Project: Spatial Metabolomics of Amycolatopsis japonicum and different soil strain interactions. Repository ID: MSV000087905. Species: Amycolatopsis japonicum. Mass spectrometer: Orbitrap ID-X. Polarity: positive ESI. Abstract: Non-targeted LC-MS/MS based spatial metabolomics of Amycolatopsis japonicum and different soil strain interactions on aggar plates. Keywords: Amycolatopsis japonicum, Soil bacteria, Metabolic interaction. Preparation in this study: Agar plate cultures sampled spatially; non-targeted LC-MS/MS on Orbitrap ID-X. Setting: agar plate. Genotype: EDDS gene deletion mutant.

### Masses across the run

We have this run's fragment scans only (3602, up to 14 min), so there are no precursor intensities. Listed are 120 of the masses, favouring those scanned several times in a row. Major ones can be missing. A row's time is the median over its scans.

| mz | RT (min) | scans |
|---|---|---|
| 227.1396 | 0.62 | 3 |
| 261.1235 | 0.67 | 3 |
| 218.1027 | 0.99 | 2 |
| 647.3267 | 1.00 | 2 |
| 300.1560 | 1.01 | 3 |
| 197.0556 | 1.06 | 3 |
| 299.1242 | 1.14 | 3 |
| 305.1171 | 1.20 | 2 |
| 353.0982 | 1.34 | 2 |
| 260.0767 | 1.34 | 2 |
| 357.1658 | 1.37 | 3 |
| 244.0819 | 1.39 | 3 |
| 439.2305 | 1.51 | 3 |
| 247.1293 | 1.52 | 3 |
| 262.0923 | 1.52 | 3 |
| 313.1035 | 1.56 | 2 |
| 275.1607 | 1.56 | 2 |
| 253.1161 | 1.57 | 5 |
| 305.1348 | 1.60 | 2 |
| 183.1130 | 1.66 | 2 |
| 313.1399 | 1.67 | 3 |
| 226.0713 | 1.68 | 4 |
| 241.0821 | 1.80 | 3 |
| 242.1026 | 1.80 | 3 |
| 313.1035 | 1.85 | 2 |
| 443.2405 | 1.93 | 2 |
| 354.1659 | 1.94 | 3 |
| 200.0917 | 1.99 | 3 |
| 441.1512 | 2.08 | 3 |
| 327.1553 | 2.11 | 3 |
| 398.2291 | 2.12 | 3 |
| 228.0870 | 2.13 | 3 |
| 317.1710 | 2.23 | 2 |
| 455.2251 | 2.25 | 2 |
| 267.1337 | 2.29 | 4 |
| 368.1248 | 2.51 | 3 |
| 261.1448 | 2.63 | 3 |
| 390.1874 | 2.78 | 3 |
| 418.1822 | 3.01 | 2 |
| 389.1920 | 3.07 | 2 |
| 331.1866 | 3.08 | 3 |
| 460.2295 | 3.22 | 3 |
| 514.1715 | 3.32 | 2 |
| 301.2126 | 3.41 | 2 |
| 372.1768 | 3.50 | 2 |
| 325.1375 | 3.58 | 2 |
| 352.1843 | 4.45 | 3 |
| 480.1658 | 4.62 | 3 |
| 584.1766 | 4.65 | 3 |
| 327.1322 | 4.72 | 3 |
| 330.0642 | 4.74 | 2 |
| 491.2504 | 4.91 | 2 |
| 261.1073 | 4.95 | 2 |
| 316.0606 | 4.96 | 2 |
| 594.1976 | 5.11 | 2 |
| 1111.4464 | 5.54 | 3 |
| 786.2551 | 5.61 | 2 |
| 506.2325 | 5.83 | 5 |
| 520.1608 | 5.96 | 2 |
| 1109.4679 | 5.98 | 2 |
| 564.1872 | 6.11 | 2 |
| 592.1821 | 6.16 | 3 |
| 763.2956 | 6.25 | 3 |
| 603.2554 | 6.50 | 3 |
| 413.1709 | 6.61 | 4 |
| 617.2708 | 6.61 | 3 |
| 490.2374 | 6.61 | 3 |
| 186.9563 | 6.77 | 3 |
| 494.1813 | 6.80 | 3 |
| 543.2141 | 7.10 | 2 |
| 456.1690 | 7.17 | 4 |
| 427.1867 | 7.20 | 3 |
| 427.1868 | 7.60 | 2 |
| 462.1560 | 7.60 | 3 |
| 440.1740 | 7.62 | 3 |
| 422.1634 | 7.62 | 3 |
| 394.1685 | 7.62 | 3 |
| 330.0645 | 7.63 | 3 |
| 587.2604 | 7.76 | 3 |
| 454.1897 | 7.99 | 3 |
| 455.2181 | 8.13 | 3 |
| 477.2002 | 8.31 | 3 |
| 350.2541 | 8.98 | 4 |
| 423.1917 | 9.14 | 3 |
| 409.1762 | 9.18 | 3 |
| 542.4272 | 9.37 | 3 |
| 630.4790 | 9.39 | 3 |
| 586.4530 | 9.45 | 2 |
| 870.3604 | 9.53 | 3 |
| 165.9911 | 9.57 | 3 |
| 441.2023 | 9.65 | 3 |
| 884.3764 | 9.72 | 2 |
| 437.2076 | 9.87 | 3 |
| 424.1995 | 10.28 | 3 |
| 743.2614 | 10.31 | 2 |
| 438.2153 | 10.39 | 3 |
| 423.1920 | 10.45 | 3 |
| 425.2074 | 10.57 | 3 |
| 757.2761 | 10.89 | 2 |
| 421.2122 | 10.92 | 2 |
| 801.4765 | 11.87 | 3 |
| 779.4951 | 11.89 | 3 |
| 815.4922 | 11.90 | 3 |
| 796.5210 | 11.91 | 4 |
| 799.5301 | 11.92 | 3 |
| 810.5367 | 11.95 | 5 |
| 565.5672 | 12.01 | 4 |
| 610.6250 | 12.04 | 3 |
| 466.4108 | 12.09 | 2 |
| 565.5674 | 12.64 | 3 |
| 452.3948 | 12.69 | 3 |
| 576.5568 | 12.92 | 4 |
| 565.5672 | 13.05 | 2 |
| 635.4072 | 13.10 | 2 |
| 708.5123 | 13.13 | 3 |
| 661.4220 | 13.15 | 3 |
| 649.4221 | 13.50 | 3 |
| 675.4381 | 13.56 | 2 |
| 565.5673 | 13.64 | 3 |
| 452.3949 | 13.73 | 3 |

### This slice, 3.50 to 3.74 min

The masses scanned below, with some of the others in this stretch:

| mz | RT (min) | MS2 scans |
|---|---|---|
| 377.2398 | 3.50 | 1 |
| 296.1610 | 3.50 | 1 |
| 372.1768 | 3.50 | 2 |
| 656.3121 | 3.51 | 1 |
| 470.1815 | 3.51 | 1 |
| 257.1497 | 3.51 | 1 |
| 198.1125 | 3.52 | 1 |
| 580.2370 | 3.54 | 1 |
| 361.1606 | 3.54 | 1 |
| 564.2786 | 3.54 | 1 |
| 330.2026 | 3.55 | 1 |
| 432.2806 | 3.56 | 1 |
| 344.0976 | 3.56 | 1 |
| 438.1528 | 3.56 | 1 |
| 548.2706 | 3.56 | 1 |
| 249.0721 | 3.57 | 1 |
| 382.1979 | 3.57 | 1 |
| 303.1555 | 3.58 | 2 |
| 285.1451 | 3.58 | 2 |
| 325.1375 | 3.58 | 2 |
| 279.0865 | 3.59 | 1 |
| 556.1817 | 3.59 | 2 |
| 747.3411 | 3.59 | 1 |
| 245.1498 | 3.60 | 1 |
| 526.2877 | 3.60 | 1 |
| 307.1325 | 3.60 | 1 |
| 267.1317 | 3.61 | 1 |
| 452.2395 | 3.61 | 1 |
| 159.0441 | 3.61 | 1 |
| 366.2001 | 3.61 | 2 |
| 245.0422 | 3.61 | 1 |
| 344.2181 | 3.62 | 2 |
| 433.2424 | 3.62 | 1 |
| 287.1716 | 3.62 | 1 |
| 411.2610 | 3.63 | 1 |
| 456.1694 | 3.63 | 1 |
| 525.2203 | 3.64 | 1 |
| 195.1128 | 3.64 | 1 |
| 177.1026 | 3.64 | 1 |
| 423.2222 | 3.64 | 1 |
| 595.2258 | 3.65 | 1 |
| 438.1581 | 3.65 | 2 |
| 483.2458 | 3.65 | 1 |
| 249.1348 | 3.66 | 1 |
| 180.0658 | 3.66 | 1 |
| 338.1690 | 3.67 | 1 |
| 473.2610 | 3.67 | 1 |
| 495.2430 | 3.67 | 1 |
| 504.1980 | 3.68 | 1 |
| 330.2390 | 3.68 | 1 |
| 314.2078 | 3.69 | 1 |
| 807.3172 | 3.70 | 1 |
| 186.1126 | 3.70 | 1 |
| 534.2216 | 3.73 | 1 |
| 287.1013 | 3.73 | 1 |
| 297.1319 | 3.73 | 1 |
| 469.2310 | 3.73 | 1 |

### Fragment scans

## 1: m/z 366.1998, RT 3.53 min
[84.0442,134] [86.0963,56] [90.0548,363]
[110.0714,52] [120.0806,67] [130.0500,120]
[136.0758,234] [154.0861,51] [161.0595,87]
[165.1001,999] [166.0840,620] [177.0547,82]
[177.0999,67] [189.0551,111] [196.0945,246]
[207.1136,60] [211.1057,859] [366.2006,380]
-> Ion C16H29N3NaO5+, likely [M+Na]+ of C16H29N3O5; structure open. Likely class: Carboxylic acids and derivatives.
Peak assignments:
  84.0442: C4H6NO+
  86.0963: C5H12N+
  90.0548: C3H8NO2+
  110.0714: C5H8N3+
  120.0806: C8H10N+
  130.0500: C5H8NO3+
  136.0758: C8H10NO+
  154.0861: C8H12NO2+
  161.0595: C10H9O2+
  165.1001: C7H14N2NaO+
  166.0840: C7H13NNaO2+
  177.0547: C10H9O3+
  177.0999: C8H14N2NaO+
  189.0551: C11H9O3+
  196.0945: C8H15NNaO3+
  211.1057: C8H16N2NaO3+
  366.2006: precursor

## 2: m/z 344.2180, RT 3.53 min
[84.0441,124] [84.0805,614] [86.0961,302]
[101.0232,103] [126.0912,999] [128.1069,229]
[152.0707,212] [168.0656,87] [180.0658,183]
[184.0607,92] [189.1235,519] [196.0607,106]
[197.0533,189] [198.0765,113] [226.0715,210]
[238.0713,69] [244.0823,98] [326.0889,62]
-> Appears at about the same time as scan 1, and together they fit one molecule, C16H29N3O5, as [M+Na]+ there and [M+H]+ here. So this ion is probably C16H30N3O5+.
Peak assignments:
  84.0441: C4H6NO+
  84.0805: C5H10N+
  86.0961: C5H12N+
  101.0232: C4H5O3+
  126.0912: C7H12NO+
  128.1069: C7H14NO+
  152.0707: C8H10NO2+
  168.0656: C8H10NO3+
  180.0658: C9H10NO3+
  184.0607: C8H10NO4+
  189.1235: C8H17N2O3+
  198.0765: C9H12NO4+

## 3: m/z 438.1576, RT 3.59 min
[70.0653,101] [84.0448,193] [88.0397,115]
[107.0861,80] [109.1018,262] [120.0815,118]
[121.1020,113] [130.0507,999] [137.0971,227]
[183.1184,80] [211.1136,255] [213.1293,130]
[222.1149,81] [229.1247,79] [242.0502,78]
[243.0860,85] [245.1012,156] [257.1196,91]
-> Ion C21H28NO7S+, likely [M+H]+ of C21H27NO7S; structure open. Likely class: Carboxylic acids and derivatives.
Peak assignments:
  70.0653: C4H8N+
  84.0448: C4H6NO+
  88.0397: C3H6NO2+
  107.0861: C8H11+
  109.1018: C8H13+
  120.0815: C8H10N+
  121.1020: C9H13+
  130.0507: C5H8NO3+
  222.1149: C9H20NO3S+
  229.1247: C12H21O2S+
  243.0860: C11H15O6+
  245.1012: C11H17O6+

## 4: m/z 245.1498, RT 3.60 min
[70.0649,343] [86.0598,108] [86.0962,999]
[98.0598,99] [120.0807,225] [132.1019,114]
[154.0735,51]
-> Ion C11H21N2O4+, likely [M+H]+ of C11H20N2O4; structure open. Likely class: Carboxylic acids and derivatives.
Peak assignments:
  70.0649: C4H8N+
  86.0598: C4H8NO+
  86.0962: C5H12N+
  98.0598: C5H8NO+
  120.0807: C8H10N+
  132.1019: C6H14NO2+

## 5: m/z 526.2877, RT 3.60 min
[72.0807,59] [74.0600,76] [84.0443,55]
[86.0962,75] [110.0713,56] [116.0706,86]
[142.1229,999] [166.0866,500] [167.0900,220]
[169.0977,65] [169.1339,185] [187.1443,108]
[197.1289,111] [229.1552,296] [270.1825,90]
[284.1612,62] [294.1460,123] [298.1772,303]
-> Ion formula probably C24H40N5O8+. This ion alone may not settle the call.
Peak assignments:
  72.0807: C4H10N+
  74.0600: C3H8NO+
  84.0443: C4H6NO+
  86.0962: C5H12N+
  110.0713: C5H8N3+
  116.0706: C5H10NO2+
  142.1229: C8H16NO+
  166.0866: C9H12NO2+
  169.0977: C8H13N2O2+
  169.1339: C9H17N2O+
  187.1443: C9H19N2O2+
  197.1289: C10H17N2O2+
  229.1552: C11H21N2O3+
  284.1612: C13H22N3O4+
  294.1460: C16H22O5+•
  298.1772: C16H26O5+•

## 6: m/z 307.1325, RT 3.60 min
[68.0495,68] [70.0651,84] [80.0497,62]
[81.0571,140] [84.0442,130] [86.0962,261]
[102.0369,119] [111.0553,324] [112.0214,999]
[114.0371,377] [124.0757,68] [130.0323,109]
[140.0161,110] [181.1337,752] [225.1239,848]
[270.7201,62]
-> Ion C12H23N2O5S+, likely [M+H]+ of C12H22N2O5S; structure open. Likely class: Carboxylic acids and derivatives.
Peak assignments:
  68.0495: C4H6N+
  70.0651: C4H8N+
  80.0497: C5H6N+
  84.0442: C4H6NO+
  86.0962: C5H12N+
  102.0369: C4H8NS+
  111.0553: C5H7N2O+
  112.0214: C5H6NS+
  114.0371: C5H8NS+
  124.0757: C7H10NO+
  130.0323: C5H8NOS+
  140.0161: C6H6NOS+
  181.1337: C10H17N2O+
  225.1239: C11H17N2O3+

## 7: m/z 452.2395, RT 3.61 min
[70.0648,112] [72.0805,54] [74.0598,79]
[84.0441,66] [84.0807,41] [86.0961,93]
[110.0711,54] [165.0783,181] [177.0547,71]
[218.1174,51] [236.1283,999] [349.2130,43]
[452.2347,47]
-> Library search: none. Formula candidates: C22H34N3O7+ 0.32. Small ions: 110.0711 C5H8N3+, 86.0961 C5H12N+, 84.0441 C4H6NO+, 74.0598 C3H8NO+, 72.0805 C4H10N+, 70.0648 C4H8N+.

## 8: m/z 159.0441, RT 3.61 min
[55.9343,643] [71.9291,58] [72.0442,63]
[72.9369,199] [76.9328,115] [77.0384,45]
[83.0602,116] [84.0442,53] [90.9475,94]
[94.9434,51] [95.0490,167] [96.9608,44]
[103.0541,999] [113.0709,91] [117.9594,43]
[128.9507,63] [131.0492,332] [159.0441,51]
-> Ion C10H7O2+, likely [M+H]+ of C10H6O2; structure open.
Structure candidates for C10H6O2 [M+H]+, most likely first:
  1,2-Naphthoquinone, O=C1C=Cc2ccccc2C1=O (0.21)
  1,4-Naphthoquinone, O=C1C=CC(=O)c2ccccc21 (0.18)
  azulene-1,8-dione, O=C1C=Cc2ccccc(=O)c21 (0.08)
  azulene-1,7-dione, O=C1C=Cc2cccc(=O)cc21 (0.06)
  azulene-1,5-dione, O=C1C=Cc2cc(=O)cccc21 (0.05)
  not listed (0.42)
Peak assignments:
  77.0384: C6H5+
  103.0541: C8H7+
  131.0492: C9H7O+
  159.0441: precursor

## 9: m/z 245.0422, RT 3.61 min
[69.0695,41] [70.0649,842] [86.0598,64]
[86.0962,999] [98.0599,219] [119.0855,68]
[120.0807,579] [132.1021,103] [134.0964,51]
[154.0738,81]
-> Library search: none. Formula candidates: C9H13N2O2S2+ 0.34. Small ions: 98.0599 C5H8NO+, 86.0598 C4H8NO+, 70.0649 C4H8N+.

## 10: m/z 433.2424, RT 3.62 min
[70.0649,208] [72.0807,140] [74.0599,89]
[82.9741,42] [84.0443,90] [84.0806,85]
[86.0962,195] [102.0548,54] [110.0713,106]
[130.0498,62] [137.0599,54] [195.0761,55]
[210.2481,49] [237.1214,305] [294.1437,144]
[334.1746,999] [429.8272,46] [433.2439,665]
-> Ion C20H34N4NaO5+, likely [M+Na]+ of C20H34N4O5; structure open.
Peak assignments:
  70.0649: C4H8N+
  72.0807: C4H10N+
  74.0599: C3H8NO+
  82.9741: CNaO3+
  84.0443: C4H6NO+
  84.0806: C5H10N+
  86.0962: C5H12N+
  102.0548: C4H8NO2+
  110.0713: C5H8N3+
  130.0498: C5H8NO3+
  137.0599: C8H9O2+
  195.0761: C9H11N2O3+
  237.1214: C10H18N2NaO3+
  433.2439: precursor

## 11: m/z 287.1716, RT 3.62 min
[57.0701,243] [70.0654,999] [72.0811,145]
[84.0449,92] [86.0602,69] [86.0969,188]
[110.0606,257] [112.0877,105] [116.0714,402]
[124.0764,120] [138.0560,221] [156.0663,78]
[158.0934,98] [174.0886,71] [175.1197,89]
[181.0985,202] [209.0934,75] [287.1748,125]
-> Ion C12H23N4O4+, likely [M+H]+ of C12H22N4O4; structure open. Likely class: Carboxylic acids and derivatives.
Peak assignments:
  57.0701: C4H9+
  70.0654: C4H8N+
  72.0811: C4H10N+
  84.0449: C4H6NO+
  86.0602: C4H8NO+
  86.0969: C5H12N+
  110.0606: C6H8NO+
  112.0877: C5H10N3+
  116.0714: C5H10NO2+
  124.0764: C7H10NO+
  156.0663: C7H10NO3+
  175.1197: C6H15N4O2+

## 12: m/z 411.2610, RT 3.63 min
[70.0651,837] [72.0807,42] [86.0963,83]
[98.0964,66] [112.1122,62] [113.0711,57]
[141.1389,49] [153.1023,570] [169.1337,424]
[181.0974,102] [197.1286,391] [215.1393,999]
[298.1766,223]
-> Elutes with scan 10, and the two masses fit one molecule, C20H34N4O5, as [M+Na]+ there and [M+H]+ here. The ion is then C20H35N4O5+.
Peak assignments:
  70.0651: C4H8N+
  72.0807: C4H10N+
  86.0963: C5H12N+
  98.0964: C6H12N+
  112.1122: C7H14N+
  113.0711: C5H9N2O+
  141.1389: C8H17N2+
  153.1023: C8H13N2O+
  169.1337: C9H17N2O+
  181.0974: C9H13N2O2+
  197.1286: C10H17N2O2+
  215.1393: C10H19N2O3+
  298.1766: C14H24N3O4+

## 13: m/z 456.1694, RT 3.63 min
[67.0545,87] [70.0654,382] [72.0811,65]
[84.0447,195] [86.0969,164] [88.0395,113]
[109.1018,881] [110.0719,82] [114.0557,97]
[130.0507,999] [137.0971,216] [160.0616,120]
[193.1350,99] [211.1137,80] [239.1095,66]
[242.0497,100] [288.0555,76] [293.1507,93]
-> Ion formula probably C21H30NO8S+. This ion alone may not settle the call.
Peak assignments:
  67.0545: C5H7+
  70.0654: C4H8N+
  72.0811: C4H10N+
  84.0447: C4H6NO+
  86.0969: C5H12N+
  88.0395: C3H6NO2+
  109.1018: C8H13+
  114.0557: C5H8NO2+
  130.0507: C5H8NO3+
  239.1095: C13H19O2S+

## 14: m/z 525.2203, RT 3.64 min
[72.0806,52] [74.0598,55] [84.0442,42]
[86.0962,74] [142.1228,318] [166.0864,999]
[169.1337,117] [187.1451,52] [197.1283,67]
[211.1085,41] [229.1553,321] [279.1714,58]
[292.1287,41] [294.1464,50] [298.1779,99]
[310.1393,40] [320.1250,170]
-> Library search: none. No formula scored well. Small ions: 169.1337 C9H17N2O+, 166.0864 C9H12NO2+, 142.1228 C8H16NO+, 86.0962 C5H12N+, 74.0598 C3H8NO+, 72.0806 C4H10N+.

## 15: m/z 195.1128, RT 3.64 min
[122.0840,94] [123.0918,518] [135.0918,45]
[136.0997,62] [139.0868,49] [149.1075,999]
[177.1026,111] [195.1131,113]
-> Ion C10H15N2O2+, likely [M+H]+ of C10H14N2O2; structure open. Likely class: Diazines.
Structure candidates for C10H14N2O2 [M+H]+, most likely first:
  4-(5,6-dimethylpyrazin-2-yl)butanoic acid, Cc1ncc(CCCC(=O)O)nc1C (0.10)
  Cc1cnc(C)c(CCCC(=O)O)n1 (in silico) (0.07)
  Cc1cnc(CCCC(=O)O)c(C)n1 (in silico) (0.04)
  not listed (0.79)
Peak assignments:
  123.0918: C7H11N2+
  135.0918: C8H11N2+
  139.0868: C7H11N2O+
  149.1075: C9H13N2+
  177.1026: C10H13N2O+
  195.1131: precursor

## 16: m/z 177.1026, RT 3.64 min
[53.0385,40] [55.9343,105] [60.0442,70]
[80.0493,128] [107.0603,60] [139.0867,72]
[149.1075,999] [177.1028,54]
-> Comes out with scan 15, and together they fit one molecule, C10H14N2O2, as [M+H]+ there and [M+H-H2O]+ here. So this ion is probably C10H13N2O+.
Peak assignments:
  53.0385: C4H5+
  60.0442: C2H6NO+
  80.0493: C5H6N+
  107.0603: C6H7N2+
  139.0867: C7H11N2O+
  149.1075: C9H13N2+
  177.1028: precursor

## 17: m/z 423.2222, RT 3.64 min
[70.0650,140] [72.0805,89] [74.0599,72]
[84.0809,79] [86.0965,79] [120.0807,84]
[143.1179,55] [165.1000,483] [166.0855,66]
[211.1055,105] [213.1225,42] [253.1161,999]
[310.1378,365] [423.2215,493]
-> Ion C18H32N4NaO6+, likely [M+Na]+ of C18H32N4O6; structure open.
Peak assignments:
  70.0650: C4H8N+
  72.0805: C4H10N+
  74.0599: C3H8NO+
  84.0809: C5H10N+
  86.0965: C5H12N+
  120.0807: C8H10N+
  143.1179: C7H15N2O+
  165.1000: C7H14N2NaO+
  166.0855: C9H12NO2+
  211.1055: C8H16N2NaO3+
  213.1225: C10H17N2O3+
  253.1161: C10H18N2NaO4+
  310.1378: C12H21N3NaO5+
  423.2215: precursor

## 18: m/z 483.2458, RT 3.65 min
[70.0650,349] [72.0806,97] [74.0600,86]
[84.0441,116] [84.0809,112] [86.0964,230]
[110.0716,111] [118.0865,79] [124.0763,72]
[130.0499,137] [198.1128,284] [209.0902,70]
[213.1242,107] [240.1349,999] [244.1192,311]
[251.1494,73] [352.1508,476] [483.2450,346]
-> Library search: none. No formula scored well. Small ions: 130.0499 C5H8NO3+, 118.0865 C5H12NO2+, 110.0716 C5H8N3+, 86.0964 C5H12N+, 84.0809 C5H10N+, 84.0441 C4H6NO+, 74.0600 C3H8NO+, 72.0806 C4H10N+, 70.0650 C4H8N+.

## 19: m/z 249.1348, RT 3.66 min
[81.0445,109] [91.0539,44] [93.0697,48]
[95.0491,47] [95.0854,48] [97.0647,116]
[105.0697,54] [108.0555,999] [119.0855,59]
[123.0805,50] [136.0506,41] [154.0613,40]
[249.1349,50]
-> Ion formula probably C12H17N4O2+.
Peak assignments:
  81.0445: C4H5N2+
  91.0539: C7H7+
  93.0697: C7H9+
  95.0491: C6H7O+
  95.0854: C7H11+
  97.0647: C6H9O+
  105.0697: C8H9+
  108.0555: C5H6N3+
  119.0855: C9H11+
  123.0805: C8H11O+
  136.0506: C6H6N3O+
  154.0613: C6H8N3O2+
  249.1349: precursor

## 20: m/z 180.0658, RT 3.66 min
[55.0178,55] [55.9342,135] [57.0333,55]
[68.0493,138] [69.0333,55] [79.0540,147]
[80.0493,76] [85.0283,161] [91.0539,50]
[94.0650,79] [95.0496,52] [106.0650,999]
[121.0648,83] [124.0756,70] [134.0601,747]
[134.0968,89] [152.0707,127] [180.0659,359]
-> Ion formula C9H10NO3+; adduct and structure open.
Structure candidates, most likely first:
  2-pyrrol-1-ylpentanedioic acid, O=C(O)CCC(C(=O)O)n1cccc1 as [M+H-H2O]+ (0.21)
  8-oxo-6,7-dihydro-5H-indolizine-5-carboxylic acid, O=C1CCC(C(=O)O)n2cccc21 as [M+H]+ (0.03)
  not listed (0.76)
Peak assignments:
  55.0178: C3H3O+
  57.0333: C3H5O+
  68.0493: C4H6N+
  69.0333: C4H5O+
  79.0540: C6H7+
  80.0493: C5H6N+
  85.0283: C4H5O2+
  91.0539: C7H7+
  94.0650: C6H8N+
  95.0496: C6H7O+
  106.0650: C7H8N+
  121.0648: C8H9O+
  124.0756: C7H10NO+
  134.0601: C8H8NO+
  152.0707: C8H10NO2+
  180.0659: precursor

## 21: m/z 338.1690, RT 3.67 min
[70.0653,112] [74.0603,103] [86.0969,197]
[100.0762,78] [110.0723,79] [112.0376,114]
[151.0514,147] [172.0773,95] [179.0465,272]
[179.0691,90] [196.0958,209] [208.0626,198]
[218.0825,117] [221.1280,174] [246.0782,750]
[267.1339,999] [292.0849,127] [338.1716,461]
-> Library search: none. No formula scored well. Small ions: 100.0762 C5H10NO+, 86.0969 C5H12N+, 74.0603 C3H8NO+, 70.0653 C4H8N+.

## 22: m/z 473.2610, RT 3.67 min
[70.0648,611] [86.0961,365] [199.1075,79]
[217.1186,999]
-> Ion formula C21H37N4O8+; adduct and structure open. Likely class: Polypeptides.
Peak assignments:
  70.0648: C4H8N+
  86.0961: C5H12N+
  199.1075: C9H15N2O3+
  217.1186: C9H17N2O4+

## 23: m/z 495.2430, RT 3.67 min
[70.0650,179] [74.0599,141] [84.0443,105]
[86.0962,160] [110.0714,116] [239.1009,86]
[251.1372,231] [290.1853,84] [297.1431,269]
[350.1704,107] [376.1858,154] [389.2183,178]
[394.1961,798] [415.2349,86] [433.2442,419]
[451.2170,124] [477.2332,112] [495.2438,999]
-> Ion C21H36N4NaO8+, likely [M+Na]+ of C21H36N4O8; structure open. This ion alone may not settle the call.
Peak assignments:
  70.0650: C4H8N+
  74.0599: C3H8NO+
  84.0443: C4H6NO+
  86.0962: C5H12N+
  110.0714: C5H8N3+
  239.1009: C9H16N2NaO4+
  251.1372: C11H20N2NaO3+
  350.1704: C17H24N3O5+
  376.1858: C19H26N3O5+
  389.2183: C20H29N4O4+
  451.2170: C19H32N4NaO7+
  477.2332: C21H34N4NaO7+
  495.2438: precursor

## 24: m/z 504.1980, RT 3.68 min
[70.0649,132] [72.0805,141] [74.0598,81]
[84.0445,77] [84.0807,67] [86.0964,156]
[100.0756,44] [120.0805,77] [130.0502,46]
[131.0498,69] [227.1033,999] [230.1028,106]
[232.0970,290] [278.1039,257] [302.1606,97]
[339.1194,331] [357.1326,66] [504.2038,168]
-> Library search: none. No formula scored well. Small ions: 120.0805 C8H10N+, 86.0964 C5H12N+, 84.0807 C5H10N+, 84.0445 C4H6NO+, 74.0598 C3H8NO+, 72.0805 C4H10N+, 70.0649 C4H8N+.

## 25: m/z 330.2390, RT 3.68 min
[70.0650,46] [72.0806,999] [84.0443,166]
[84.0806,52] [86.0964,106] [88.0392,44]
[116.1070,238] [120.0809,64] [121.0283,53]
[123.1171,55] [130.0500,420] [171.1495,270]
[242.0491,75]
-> Ion C16H32N3O4+, likely [M+H]+ of C16H31N3O4; structure open.
Structure candidates for C16H31N3O4 [M+H]+, most likely first:
  Val-Val-Ile, CCC(C)C(NC(=O)C(NC(=O)C(N)C(C)C)C(C)C)C(=O)O (0.29)
  Val-Val-Leu, CC(C)CC(NC(=O)C(NC(=O)C(N)C(C)C)C(C)C)C(=O)O (0.09)
  not listed (0.62)
Peak assignments:
  70.0650: C4H8N+
  72.0806: C4H10N+
  84.0443: C4H6NO+
  84.0806: C5H10N+
  86.0964: C5H12N+
  88.0392: C3H6NO2+
  116.1070: C6H14NO+
  120.0809: C8H10N+
  121.0283: C7H5O2+
  123.1171: C9H15+
  130.0500: C5H8NO3+
  171.1495: C9H19N2O+

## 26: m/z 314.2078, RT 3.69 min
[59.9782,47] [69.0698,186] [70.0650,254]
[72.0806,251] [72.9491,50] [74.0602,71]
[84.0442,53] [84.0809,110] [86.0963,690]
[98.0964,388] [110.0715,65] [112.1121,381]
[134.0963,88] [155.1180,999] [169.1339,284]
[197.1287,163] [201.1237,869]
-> Ion C15H28N3O4+, likely [M+H]+ of C15H27N3O4; structure open. Likely class: Carboxylic acids and derivatives.
Peak assignments:
  69.0698: C5H9+
  70.0650: C4H8N+
  72.0806: C4H10N+
  74.0602: C3H8NO+
  84.0442: C4H6NO+
  84.0809: C5H10N+
  86.0963: C5H12N+
  98.0964: C6H12N+
  110.0715: C5H8N3+
  112.1121: C7H14N+
  134.0963: C9H12N+
  155.1180: C8H15N2O+
  169.1339: C9H17N2O+
  197.1287: C10H17N2O2+
  201.1237: C9H17N2O3+

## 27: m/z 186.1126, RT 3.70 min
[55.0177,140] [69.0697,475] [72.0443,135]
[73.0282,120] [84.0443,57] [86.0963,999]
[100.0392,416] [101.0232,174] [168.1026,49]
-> Ion formula C9H16NO3+; adduct and structure open.
Peak assignments:
  55.0177: C3H3O+
  69.0697: C5H9+
  72.0443: C3H6NO+
  73.0282: C3H5O2+
  84.0443: C4H6NO+
  86.0963: C5H12N+
  100.0392: C4H6NO2+
  101.0232: C4H5O3+
  168.1026: C9H14NO2+

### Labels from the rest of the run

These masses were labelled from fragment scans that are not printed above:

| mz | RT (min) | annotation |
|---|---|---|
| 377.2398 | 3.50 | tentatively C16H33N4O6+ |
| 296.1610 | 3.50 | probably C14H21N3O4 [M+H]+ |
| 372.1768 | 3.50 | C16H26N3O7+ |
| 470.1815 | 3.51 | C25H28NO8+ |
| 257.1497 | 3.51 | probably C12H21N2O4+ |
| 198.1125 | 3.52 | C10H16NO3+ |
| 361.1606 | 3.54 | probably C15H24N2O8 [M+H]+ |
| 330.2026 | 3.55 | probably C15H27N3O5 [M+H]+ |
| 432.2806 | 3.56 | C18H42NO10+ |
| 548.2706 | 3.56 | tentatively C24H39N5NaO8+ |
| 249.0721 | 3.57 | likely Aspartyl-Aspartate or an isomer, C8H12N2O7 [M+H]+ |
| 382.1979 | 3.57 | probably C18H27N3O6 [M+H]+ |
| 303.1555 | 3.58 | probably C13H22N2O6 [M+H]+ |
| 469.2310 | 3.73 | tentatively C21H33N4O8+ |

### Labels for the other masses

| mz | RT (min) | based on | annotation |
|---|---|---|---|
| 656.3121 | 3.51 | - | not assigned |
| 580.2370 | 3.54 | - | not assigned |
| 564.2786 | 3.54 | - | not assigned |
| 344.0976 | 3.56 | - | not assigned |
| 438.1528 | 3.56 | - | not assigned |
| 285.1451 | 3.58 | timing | probably [M+H-H2O]+ of the molecule that gives 303.1555 (C13H22N2O6) |
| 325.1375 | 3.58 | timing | probably [M+Na]+ of the molecule that gives 303.1555 (C13H22N2O6) |
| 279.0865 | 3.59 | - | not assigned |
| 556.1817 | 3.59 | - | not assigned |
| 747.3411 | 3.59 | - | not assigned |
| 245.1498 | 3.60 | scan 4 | probably C11H20N2O4 [M+H]+ |
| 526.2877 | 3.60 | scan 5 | tentatively C24H40N5O8+ |
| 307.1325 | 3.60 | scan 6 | probably C12H22N2O5S [M+H]+ |
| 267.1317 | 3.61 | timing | probably [M+Na]+ of the molecule that gives 245.1498 (C11H20N2O4) |
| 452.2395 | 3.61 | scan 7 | not assigned |
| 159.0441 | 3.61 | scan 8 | probably C10H6O2 [M+H]+ |
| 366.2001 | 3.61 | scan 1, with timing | probably [M+Na]+ of the molecule that gives 344.2181 (C16H29N3O5) |
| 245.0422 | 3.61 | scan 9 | not assigned |
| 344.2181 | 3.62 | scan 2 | probably C16H29N3O5 [M+H]+ |
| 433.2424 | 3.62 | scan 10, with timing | probably [M+Na]+ of the molecule that gives 411.2610 (C20H34N4O5) |
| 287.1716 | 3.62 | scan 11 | probably C12H22N4O4 [M+H]+ |
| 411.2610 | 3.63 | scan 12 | probably C20H34N4O5 [M+H]+ |
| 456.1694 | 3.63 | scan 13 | tentatively C21H30NO8S+ |
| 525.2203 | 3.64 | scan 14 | not assigned |
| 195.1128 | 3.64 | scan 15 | probably C10H14N2O2 [M+H]+ |
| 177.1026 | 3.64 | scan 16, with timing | probably [M+H-H2O]+ of the molecule that gives 195.1128 (C10H14N2O2) |
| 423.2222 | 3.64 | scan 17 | probably C18H32N4O6 [M+Na]+ |
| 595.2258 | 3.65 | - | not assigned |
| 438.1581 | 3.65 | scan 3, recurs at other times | probably C21H27NO7S [M+H]+ (perhaps background, or a peak's tail) |
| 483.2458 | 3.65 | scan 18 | not assigned |
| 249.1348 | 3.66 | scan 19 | tentatively C12H17N4O2+ |
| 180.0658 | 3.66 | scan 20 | C9H10NO3+ |
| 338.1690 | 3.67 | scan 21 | not assigned |
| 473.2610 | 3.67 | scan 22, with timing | probably [M+H]+ of the molecule that gives 495.2430 (C21H36N4O8) |
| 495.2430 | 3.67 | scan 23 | probably C21H36N4O8 [M+Na]+ |
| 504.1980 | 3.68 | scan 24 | not assigned |
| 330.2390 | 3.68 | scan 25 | probably C16H31N3O4 [M+H]+ |
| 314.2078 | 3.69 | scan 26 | probably C15H27N3O4 [M+H]+ |
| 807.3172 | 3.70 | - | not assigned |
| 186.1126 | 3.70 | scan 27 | C9H16NO3+ |
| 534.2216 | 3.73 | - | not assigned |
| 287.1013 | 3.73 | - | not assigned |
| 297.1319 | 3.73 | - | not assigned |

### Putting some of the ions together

- At 3.58 min, 3 masses probably come from one molecule, C13H22N2O6: 303.1555 [M+H]+, 325.1375 [M+Na]+ and 285.1451 [M+H-H2O]+.
- At 3.60 min, 2 masses probably come from one molecule, C11H20N2O4: 245.1498 [M+H]+ and 267.1317 [M+Na]+.
- At 3.62 min, 2 masses probably come from one molecule, C16H29N3O5: 344.2181 [M+H]+ and 366.2001 [M+Na]+.
- At 3.63 min, 2 masses probably come from one molecule, C20H34N4O5: 411.2610 [M+H]+ and 433.2424 [M+Na]+.
- At 3.64 min, 2 masses probably come from one molecule, C10H14N2O2: 195.1128 [M+H]+ and 177.1026 [M+H-H2O]+.
- At 3.67 min, 2 masses probably come from one molecule, C21H36N4O8: 495.2430 [M+Na]+ and 473.2610 [M+H]+.